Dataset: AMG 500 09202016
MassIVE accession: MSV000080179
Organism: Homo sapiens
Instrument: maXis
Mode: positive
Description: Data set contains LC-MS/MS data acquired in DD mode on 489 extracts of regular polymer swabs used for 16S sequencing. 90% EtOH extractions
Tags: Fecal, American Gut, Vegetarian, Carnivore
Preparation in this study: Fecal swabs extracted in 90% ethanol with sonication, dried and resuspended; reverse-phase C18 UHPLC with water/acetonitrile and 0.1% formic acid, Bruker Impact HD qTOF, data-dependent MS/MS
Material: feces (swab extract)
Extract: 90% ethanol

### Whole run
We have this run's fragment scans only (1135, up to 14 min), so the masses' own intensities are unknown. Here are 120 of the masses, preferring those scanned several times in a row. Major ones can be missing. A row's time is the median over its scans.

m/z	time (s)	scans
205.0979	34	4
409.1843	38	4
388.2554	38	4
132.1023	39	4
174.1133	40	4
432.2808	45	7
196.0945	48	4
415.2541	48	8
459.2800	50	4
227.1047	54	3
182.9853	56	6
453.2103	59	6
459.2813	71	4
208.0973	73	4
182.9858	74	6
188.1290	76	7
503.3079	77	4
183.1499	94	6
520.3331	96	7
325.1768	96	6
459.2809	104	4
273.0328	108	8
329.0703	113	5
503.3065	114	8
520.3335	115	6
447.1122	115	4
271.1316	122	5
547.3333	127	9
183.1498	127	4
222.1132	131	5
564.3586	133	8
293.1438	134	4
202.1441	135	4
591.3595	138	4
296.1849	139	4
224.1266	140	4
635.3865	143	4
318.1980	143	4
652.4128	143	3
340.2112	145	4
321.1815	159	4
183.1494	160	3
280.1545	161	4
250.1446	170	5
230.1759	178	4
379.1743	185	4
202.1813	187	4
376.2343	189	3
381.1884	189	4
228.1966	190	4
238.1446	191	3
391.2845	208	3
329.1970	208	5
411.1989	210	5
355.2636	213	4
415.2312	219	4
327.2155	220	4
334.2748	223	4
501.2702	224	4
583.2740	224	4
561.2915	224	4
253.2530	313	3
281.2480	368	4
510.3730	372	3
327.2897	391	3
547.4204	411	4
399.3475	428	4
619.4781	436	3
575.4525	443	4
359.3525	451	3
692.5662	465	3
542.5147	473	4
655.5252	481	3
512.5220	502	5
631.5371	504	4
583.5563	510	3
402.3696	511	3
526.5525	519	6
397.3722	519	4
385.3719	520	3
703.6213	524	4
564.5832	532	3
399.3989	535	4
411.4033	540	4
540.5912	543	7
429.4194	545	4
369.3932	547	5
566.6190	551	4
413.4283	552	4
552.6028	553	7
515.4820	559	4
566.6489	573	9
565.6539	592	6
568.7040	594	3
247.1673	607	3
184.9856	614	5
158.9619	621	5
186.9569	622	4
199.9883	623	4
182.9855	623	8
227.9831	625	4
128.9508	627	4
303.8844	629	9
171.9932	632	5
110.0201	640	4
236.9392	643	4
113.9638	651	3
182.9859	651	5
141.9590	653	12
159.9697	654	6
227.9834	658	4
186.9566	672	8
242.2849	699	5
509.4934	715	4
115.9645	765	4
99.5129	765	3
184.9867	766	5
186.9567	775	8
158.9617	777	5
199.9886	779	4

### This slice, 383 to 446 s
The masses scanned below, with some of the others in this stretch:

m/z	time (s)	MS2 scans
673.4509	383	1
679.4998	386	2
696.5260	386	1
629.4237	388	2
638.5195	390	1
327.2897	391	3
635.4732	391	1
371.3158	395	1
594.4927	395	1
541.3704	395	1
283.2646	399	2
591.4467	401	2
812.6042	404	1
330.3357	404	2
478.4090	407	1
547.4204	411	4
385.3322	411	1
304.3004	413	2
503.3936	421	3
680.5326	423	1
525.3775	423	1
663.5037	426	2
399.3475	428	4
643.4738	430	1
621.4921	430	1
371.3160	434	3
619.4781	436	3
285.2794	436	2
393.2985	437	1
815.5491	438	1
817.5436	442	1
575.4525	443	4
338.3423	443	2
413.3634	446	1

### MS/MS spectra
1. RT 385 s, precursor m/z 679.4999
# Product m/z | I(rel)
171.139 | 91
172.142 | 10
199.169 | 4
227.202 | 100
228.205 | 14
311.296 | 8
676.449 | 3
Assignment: Likely CCCCCCCCCCCC(=O)OCCOCCOCCOCCOCCOCCOCCOCCOC(=O)CCCCCCC or a close isomer (C36H70O11, [M+H]+).
Assigned peaks:
227.202 C14H27O2+
171.139 C10H19O2+

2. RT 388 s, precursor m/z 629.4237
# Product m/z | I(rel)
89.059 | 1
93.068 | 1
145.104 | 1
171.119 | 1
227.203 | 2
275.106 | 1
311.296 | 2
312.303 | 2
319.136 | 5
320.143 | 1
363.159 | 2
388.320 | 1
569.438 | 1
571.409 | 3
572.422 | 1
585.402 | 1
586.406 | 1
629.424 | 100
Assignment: Composition C32H62NaO10+; not identified further. This scan alone may not settle the call.

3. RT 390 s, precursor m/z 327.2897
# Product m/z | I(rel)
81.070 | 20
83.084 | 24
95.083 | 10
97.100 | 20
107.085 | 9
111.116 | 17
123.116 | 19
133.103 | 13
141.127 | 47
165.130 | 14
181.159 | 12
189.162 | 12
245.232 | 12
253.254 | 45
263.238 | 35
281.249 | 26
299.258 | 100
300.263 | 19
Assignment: Likely formula C20H38O3 ([M+H]+, ion C20H39O3+).
Assigned peaks:
299.258 C18H35O3+ (C2H4 lost)
281.249 C18H33O2+ (C2H6O lost)
263.238 C18H31O+
253.254 C17H33O+ (C3H6O2 lost)
181.159 C12H21O+
141.127 C9H17O+
123.116 C9H15+
111.116 C8H15+
107.085 C8H11+
97.100 C7H13+
81.070 C6H9+
Chance of each structure for C20H38O3 [M+H]+:
ethyl 10-oxooctadecanoate, CCCCCCCCC(=O)CCCCCCCCC(=O)OCC: 0.25
something else: 0.75

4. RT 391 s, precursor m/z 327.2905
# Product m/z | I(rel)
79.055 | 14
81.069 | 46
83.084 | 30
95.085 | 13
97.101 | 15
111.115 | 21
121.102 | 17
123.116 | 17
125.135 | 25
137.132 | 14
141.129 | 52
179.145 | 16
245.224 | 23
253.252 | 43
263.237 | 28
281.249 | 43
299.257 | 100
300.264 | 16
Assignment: Likely formula C20H38O3 ([M+H]+, ion C20H39O3+).
Assigned peaks:
299.257 C18H35O3+ (C2H4 lost)
281.249 C18H33O2+ (C2H6O lost)
263.237 C18H31O+
253.252 C17H33O+ (C3H6O2 lost)
137.132 C10H17+
123.116 C9H15+
121.102 C9H13+
97.101 C7H13+
95.085 C7H11+
83.084 C6H11+
81.069 C6H9+
79.055 C6H7+
Chance of each structure for C20H38O3 [M+H]+:
ethyl 10-oxooctadecanoate, CCCCCCCCC(=O)CCCCCCCCC(=O)OCC: 0.25
something else: 0.75

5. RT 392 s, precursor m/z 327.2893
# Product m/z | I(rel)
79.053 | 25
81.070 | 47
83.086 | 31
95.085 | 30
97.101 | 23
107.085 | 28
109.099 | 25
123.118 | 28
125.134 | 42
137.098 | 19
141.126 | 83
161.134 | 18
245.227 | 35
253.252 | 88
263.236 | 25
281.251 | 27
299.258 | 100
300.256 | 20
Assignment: Likely formula C20H38O3 ([M+H]+, ion C20H39O3+).
Assigned peaks:
299.258 C18H35O3+ (C2H4 lost)
263.236 C18H31O+
253.252 C17H33O+ (C3H6O2 lost)
245.227 C18H29+
107.085 C8H11+
97.101 C7H13+
95.085 C7H11+
83.086 C6H11+
81.070 C6H9+
Chance of each structure for C20H38O3 [M+H]+:
ethyl 10-oxooctadecanoate, CCCCCCCCC(=O)CCCCCCCCC(=O)OCC: 0.25
something else: 0.75

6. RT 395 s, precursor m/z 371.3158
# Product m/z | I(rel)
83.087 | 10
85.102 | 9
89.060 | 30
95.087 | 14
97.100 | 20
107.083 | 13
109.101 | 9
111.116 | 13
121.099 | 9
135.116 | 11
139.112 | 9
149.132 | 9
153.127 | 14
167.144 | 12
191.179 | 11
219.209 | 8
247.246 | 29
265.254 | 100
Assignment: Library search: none. Formula: undetermined. Small ions: 149.132 C11H17+, 139.112 C9H15O+, 135.116 C10H15+, 111.116 C8H15+, 109.101 C8H13+, 89.060 C4H9O2+. Possible markers: 89.060 (polyethylene glycol unit).

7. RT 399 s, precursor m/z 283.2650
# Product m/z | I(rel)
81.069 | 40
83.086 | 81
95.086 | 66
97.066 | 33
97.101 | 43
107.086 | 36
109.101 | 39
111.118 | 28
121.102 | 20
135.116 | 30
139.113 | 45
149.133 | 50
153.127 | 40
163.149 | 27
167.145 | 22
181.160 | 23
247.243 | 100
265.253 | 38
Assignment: Composition C18H35O2+; not identified further.
Assigned peaks:
265.253 C18H33O+ (H2O lost)
247.243 C18H31+ (2 H2O lost)
153.127 C10H17O+
135.116 C10H15+
121.102 C9H13+
109.101 C8H13+
107.086 C8H11+
97.101 C7H13+
95.086 C7H11+
83.086 C6H11+
81.069 C6H9+

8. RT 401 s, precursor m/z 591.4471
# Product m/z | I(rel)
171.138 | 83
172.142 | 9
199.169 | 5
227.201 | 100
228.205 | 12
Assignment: Likely CCCCCCCCCCCC(=O)OCCOCCOCCOCCOCCOCCOC(=O)CCCCCCC or a close isomer (C32H62O9, [M+H]+).
Assigned peaks:
227.201 C14H27O2+
199.169 C12H23O2+
171.138 C10H19O2+

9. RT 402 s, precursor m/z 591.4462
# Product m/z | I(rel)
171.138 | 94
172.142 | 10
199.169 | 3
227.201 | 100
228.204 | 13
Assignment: Likely CCCCCCCCCCCC(=O)OCCOCCOCCOCCOCCOCCOC(=O)CCCCCCC or a close isomer (C32H62O9, [M+H]+).
Assigned peaks:
227.201 C14H27O2+
171.138 C10H19O2+

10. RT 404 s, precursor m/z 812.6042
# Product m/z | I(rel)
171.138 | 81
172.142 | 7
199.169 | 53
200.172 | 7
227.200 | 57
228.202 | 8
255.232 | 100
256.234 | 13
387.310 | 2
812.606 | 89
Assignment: Likely formula C42H82O13 ([M+NH4]+, ion C42H86NO13+).
Assigned peaks:
812.606 C42H86NO13+ precursor
255.232 C16H31O2+
227.200 C14H27O2+
199.169 C12H23O2+
171.138 C10H19O2+
Chance of each structure for C42H82O13 [M+NH4]+:
CCCCCCCCCCCC(=O)OCCOCCOCCOCCOCCOCCOCCOCCOCCOCCOC(=O)CCCCCCCCC: 0.25
CCCCCCCCCCCCCC(=O)OCCOCCOCCOCCOCCOCCOCCOCCOCCOCCOC(=O)CCCCCCC (in silico): 0.09
something else: 0.66

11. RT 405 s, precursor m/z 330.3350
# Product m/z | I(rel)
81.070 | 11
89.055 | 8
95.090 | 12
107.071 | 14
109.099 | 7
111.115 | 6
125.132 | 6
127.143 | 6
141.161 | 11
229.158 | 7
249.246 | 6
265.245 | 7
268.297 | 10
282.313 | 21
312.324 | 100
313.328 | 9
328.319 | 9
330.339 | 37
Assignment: Tentative composition C20H44NO2+.
Assigned peaks:
330.339 C20H44NO2+ precursor
312.324 C20H42NO+ (H2O lost)
282.313 C19H40N+ (CH4O2 lost)
125.132 C9H17+
81.070 C6H9+

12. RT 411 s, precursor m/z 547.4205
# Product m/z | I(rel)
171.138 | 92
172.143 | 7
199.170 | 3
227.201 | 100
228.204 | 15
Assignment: Tentatively CCCCCCCCCCCC(=O)OCCOCCOCCOCCOCCOC(=O)CCCCCCC or a related isomer (C30H58O8, [M+H]+). Class: Glycerolipids.
Assigned peaks:
227.201 C14H27O2+
171.138 C10H19O2+

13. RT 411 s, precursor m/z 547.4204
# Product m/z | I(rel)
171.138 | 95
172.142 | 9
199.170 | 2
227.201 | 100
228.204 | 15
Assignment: Tentatively CCCCCCCCCCCC(=O)OCCOCCOCCOCCOCCOC(=O)CCCCCCC or a related isomer (C30H58O8, [M+H]+). Class: Glycerolipids.
Assigned peaks:
227.201 C14H27O2+
171.138 C10H19O2+

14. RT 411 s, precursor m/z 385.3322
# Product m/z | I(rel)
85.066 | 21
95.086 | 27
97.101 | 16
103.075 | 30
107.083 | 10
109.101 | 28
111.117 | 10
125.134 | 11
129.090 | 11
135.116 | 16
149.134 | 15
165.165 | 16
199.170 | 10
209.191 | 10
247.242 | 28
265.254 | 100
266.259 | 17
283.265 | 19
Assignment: Likely formula C23H44O4 ([M+H]+, ion C23H45O4+). Class: Fatty Acyls.
Assigned peaks:
265.254 C18H33O+
209.191 C14H25O+
199.170 C12H23O2+
135.116 C10H15+
129.090 C7H13O2+
111.117 C8H15+
109.101 C8H13+
103.075 C5H11O2+
97.101 C7H13+
95.086 C7H11+
Chance of each structure for C23H44O4 [M+H]+:
9-pentanoyloxyoctadecanoic acid, CCCCCCCCCC(CCCCCCCC(=O)O)OC(=O)CCCC: 0.20
12-pentanoyloxyoctadecanoic acid, CCCCCCC(CCCCCCCCCCC(=O)O)OC(=O)CCCC: 0.08
12-(3-methylbutanoyloxy)octadecanoic acid, CCCCCCC(CCCCCCCCCCC(=O)O)OC(=O)CC(C)C: 0.05
12-(oxan-2-yloxy)octadecanoic acid, CCCCCCC(CCCCCCCCCCC(=O)O)OC1CCCCO1: 0.04
something else: 0.63

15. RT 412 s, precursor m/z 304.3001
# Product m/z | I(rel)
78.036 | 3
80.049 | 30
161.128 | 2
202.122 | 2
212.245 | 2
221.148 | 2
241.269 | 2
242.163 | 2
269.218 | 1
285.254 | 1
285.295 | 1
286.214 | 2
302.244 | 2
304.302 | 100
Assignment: Tentatively Cetylpyridinium, CCCCCCCCCCCCCCCC[n+]1ccccc1 or a related isomer (C21H38N, [M]+). Class: Pyridines and derivatives.
Assigned peaks:
304.302 C21H38N+ precursor
80.049 C5H6N+
Chance of each structure for C21H38N [M]+:
Cetylpyridinium, CCCCCCCCCCCCCCCC[n+]1ccccc1: 0.33
1-(3-methylpentadecyl)pyridin-1-ium, CCCCCCCCCCCCC(C)CC[n+]1ccccc1: 0.04
1-[(4S)-4-methylpentadecyl]pyridin-1-ium, CCCCCCCCCCCC(C)CCC[n+]1ccccc1: 0.04
something else: 0.59

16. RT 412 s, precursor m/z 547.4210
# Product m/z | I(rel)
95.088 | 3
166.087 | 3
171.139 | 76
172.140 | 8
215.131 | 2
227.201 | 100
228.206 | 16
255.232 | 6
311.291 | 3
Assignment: Tentatively CCCCCCCCCCCC(=O)OCCOCCOCCOCCOCCOC(=O)CCCCCCC or a related isomer (C30H58O8, [M+H]+). Class: Glycerolipids.
Assigned peaks:
255.232 C16H31O2+
227.201 C14H27O2+
171.139 C10H19O2+

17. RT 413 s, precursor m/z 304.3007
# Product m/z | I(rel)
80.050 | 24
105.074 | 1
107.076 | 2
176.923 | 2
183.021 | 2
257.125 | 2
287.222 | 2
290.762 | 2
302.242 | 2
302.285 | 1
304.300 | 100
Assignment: Composition C21H38N+; not identified further. Class: Pyridines and derivatives.
Assigned peaks:
304.300 C21H38N+ precursor
80.050 C5H6N+

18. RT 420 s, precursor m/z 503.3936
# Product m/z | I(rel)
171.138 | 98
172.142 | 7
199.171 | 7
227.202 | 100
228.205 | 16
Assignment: Tentatively CCCCCCCCCCCC(=O)OCCOCCOCCOCCOC(=O)CCCCCCC or a related isomer (C28H54O7, [M+H]+).
Assigned peaks:
227.202 C14H27O2+
171.138 C10H19O2+

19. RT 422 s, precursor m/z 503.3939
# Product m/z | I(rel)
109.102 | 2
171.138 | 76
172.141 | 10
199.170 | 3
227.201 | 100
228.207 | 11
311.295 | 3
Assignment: Tentatively CCCCCCCCCCCC(=O)OCCOCCOCCOCCOC(=O)CCCCCCC or a related isomer (C28H54O7, [M+H]+).
Assigned peaks:
227.201 C14H27O2+
171.138 C10H19O2+

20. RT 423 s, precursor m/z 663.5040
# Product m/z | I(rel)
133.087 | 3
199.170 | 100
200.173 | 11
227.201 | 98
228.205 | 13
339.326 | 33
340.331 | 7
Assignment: Composition C36H71O10+; not identified further. Another ion of the same compound would help confirm this.
Assigned peaks:
339.326 C22H43O2+
227.201 C14H27O2+
199.170 C12H23O2+

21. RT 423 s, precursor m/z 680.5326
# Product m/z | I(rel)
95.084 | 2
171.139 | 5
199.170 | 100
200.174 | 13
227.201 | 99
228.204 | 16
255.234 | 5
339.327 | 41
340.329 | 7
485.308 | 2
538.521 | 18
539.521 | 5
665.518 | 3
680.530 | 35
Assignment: Likely formula C36H70O10 ([M+NH4]+, ion C36H74NO10+). Class: Fatty Acyls.
Assigned peaks:
680.530 C36H74NO10+ precursor
538.521 C34H68NO3+
339.327 C22H43O2+
227.201 C14H27O2+
199.170 C12H23O2+
Chance of each structure for C36H70O10 [M+NH4]+:
CCCCCCCCCCCC(=O)OCCOCCOCCOCCOCCOCCOCCOC(=O)CCCCCCCCC: 0.50
CCCCCCCCCCCCCC(=O)OCCOCCOCCOCCOCCOCCOCCOC(=O)CCCCCCC (in silico): 0.06
something else: 0.44

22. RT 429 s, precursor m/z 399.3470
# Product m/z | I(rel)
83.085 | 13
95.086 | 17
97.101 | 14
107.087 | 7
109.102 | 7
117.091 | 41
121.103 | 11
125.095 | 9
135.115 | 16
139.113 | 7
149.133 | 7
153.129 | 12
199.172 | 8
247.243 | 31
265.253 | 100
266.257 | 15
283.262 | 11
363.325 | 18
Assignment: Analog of MG 18:1; mass difference +42.0470, +C3H6. Ion C24H47O4+, neutral C24H46O4. The formula is firmer than the structure.
Assigned peaks:
283.262 C18H35O2+
265.253 C18H33O+
149.133 C11H17+
125.095 C8H13O+
117.091 C6H13O2+
109.102 C8H13+
97.101 C7H13+
95.086 C7H11+
83.085 C6H11+

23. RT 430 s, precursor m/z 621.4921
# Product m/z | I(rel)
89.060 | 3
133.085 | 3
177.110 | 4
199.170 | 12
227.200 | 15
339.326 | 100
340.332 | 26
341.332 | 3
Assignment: Likely formula C34H68O9 ([M+H]+, ion C34H69O9+).
Assigned peaks:
339.326 C22H43O2+
227.200 C14H27O2+
199.170 C12H23O2+
Chance of each structure for C34H68O9 [M+H]+:
CCCCCCCCCCCCCCCCCCCC(=O)OCCOCCOCCOCCOCCOCCOCCO (in silico): 0.20
something else: 0.80

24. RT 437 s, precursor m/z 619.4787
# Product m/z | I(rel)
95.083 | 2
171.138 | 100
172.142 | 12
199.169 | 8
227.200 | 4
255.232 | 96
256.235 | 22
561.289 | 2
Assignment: Tentative composition C34H67O9+. Another ion of the same compound would help confirm this.
Assigned peaks:
255.232 C16H31O2+
227.200 C14H27O2+
199.169 C12H23O2+
171.138 C10H19O2+

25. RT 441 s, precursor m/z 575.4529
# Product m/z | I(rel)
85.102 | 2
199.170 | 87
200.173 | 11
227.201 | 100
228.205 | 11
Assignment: Likely CCCCCCCCCCCC(=O)OCCOCCOCCOCCOCCOC(=O)CCCCCCCCC or a close isomer (C32H62O8, [M+H]+). Class: Glycerolipids.
Assigned peaks:
227.201 C14H27O2+
199.170 C12H23O2+

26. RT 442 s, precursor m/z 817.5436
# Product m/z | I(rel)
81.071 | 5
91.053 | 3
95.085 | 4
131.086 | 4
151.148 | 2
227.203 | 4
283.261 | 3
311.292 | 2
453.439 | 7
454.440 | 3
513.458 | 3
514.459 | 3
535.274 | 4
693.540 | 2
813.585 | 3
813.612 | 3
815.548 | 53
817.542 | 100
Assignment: Tentative composition C42H82KO12+. Another ion of the same compound would help confirm this.

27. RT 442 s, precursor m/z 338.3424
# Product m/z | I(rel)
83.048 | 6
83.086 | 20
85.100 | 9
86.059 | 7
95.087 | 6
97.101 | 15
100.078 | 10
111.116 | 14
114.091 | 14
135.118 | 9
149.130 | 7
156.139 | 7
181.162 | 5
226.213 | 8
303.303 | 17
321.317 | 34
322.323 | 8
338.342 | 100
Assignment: Tentatively the lipid FA 22:1 amide (C22H43NO, [M+H]+).
Assigned peaks:
338.342 C22H44NO+ precursor
303.303 C22H39+ (H2O + NH3 lost)
135.118 C10H15+
114.091 C6H12NO+
111.116 C8H15+
97.101 C7H13+
95.087 C7H11+
85.100 C6H13+
83.086 C6H11+
83.048 C5H7O+

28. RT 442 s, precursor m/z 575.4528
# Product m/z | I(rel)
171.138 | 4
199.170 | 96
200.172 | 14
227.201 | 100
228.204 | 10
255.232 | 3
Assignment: Likely CCCCCCCCCCCC(=O)OCCOCCOCCOCCOCCOC(=O)CCCCCCCCC or a close isomer (C32H62O8, [M+H]+). Class: Glycerolipids.
Assigned peaks:
227.201 C14H27O2+
199.170 C12H23O2+
171.138 C10H19O2+

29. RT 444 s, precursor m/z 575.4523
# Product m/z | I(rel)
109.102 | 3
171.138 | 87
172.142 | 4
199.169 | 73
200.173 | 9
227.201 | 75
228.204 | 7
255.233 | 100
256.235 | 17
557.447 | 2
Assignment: Tentative composition C32H63O8+.
Assigned peaks:
255.233 C16H31O2+
227.201 C14H27O2+
199.169 C12H23O2+
171.138 C10H19O2+
Chance of each structure for C32H62O8 [M+H]+:
CCCCCCCCCCCCCC(=O)OCCOCCOCCOCCOCCOC(=O)CCCCCCC (in silico): 0.16
something else: 0.84

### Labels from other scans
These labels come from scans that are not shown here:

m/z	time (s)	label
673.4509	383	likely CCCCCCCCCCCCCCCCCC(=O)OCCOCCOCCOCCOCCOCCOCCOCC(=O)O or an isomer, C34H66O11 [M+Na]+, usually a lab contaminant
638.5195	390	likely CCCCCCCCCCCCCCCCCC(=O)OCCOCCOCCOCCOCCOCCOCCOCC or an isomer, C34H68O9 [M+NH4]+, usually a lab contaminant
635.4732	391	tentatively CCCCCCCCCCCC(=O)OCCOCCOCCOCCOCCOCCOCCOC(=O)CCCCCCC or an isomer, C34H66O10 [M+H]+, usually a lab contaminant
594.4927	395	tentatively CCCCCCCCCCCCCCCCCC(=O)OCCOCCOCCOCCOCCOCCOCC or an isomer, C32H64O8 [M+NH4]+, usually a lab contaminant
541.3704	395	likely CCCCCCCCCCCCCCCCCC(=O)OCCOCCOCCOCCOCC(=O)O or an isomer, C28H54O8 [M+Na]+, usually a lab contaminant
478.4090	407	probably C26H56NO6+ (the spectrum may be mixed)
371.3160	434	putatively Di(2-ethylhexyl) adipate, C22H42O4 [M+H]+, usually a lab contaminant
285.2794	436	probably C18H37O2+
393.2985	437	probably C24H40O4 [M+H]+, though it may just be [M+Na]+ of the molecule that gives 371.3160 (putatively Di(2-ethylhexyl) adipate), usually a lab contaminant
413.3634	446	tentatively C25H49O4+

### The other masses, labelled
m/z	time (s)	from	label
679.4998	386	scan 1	likely CCCCCCCCCCCC(=O)OCCOCCOCCOCCOCCOCCOCCOCCOC(=O)CCCCCCC or an isomer, C36H70O11 [M+H]+, usually a lab contaminant
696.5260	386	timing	probably [M+NH4]+ of the molecule that gives 679.4998 (C36H70O11), usually a lab contaminant
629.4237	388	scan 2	probably C32H62NaO10+
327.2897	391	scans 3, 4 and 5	probably C20H38O3 [M+H]+
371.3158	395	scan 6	unlabelled
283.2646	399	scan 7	C18H35O2+
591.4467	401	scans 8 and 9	likely CCCCCCCCCCCC(=O)OCCOCCOCCOCCOCCOCCOC(=O)CCCCCCC or an isomer, C32H62O9 [M+H]+, usually a lab contaminant
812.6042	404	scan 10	probably C42H82O13 [M+NH4]+
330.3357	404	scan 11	tentatively C20H44NO2+
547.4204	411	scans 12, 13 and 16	tentatively CCCCCCCCCCCC(=O)OCCOCCOCCOCCOCCOC(=O)CCCCCCC or an isomer, C30H58O8 [M+H]+, usually a lab contaminant
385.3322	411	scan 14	probably C23H44O4 [M+H]+
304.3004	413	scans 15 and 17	tentatively Cetylpyridinium or an isomer, C21H38N [M]+, usually a lab contaminant
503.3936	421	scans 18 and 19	tentatively CCCCCCCCCCCC(=O)OCCOCCOCCOCCOC(=O)CCCCCCC or an isomer, C28H54O7 [M+H]+, usually a lab contaminant
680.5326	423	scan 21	probably C36H70O10 [M+NH4]+
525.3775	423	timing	probably [M+Na]+ of the molecule that gives 503.3936 (tentatively CCCCCCCCCCCC(=O)OCCOCCOCCOCCOC(=O)CCCCCCC or an isomer), usually a lab contaminant
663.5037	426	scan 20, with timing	probably [M+H]+ of the molecule that gives 680.5326 (C36H70O10)
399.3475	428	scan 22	C24H47O4+
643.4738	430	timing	probably [M+Na]+ of the molecule that gives 621.4921 (C34H68O9)
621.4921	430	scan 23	probably C34H68O9 [M+H]+
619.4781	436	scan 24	tentatively C34H67O9+
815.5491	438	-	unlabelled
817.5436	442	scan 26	tentatively C42H82KO12+
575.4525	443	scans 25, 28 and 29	likely CCCCCCCCCCCC(=O)OCCOCCOCCOCCOCCOC(=O)CCCCCCCCC or an isomer, C32H62O8 [M+H]+, usually a lab contaminant
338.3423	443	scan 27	tentatively FA 22:1 amide, C22H43NO [M+H]+, usually a lab contaminant

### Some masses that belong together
- At 386 s, 2 masses probably come from one molecule, likely CCCCCCCCCCCC(=O)OCCOCCOCCOCCOCCOCCOCCOCCOC(=O)CCCCCCC or an isomer (C36H70O11), usually a lab contaminant: 679.4998 [M+H]+ and 696.5260 [M+NH4]+.
- At 421 s, 2 masses probably come from one molecule, tentatively CCCCCCCCCCCC(=O)OCCOCCOCCOCCOC(=O)CCCCCCC or an isomer (C28H54O7), usually a lab contaminant: 503.3936 [M+H]+ and 525.3775 [M+Na]+.
- At 423 s, 2 masses probably come from one molecule, C36H70O10: 680.5326 [M+NH4]+ and 663.5037 [M+H]+.
- At 430 s, 2 masses probably come from one molecule, C34H68O9: 621.4921 [M+H]+ and 643.4738 [M+Na]+.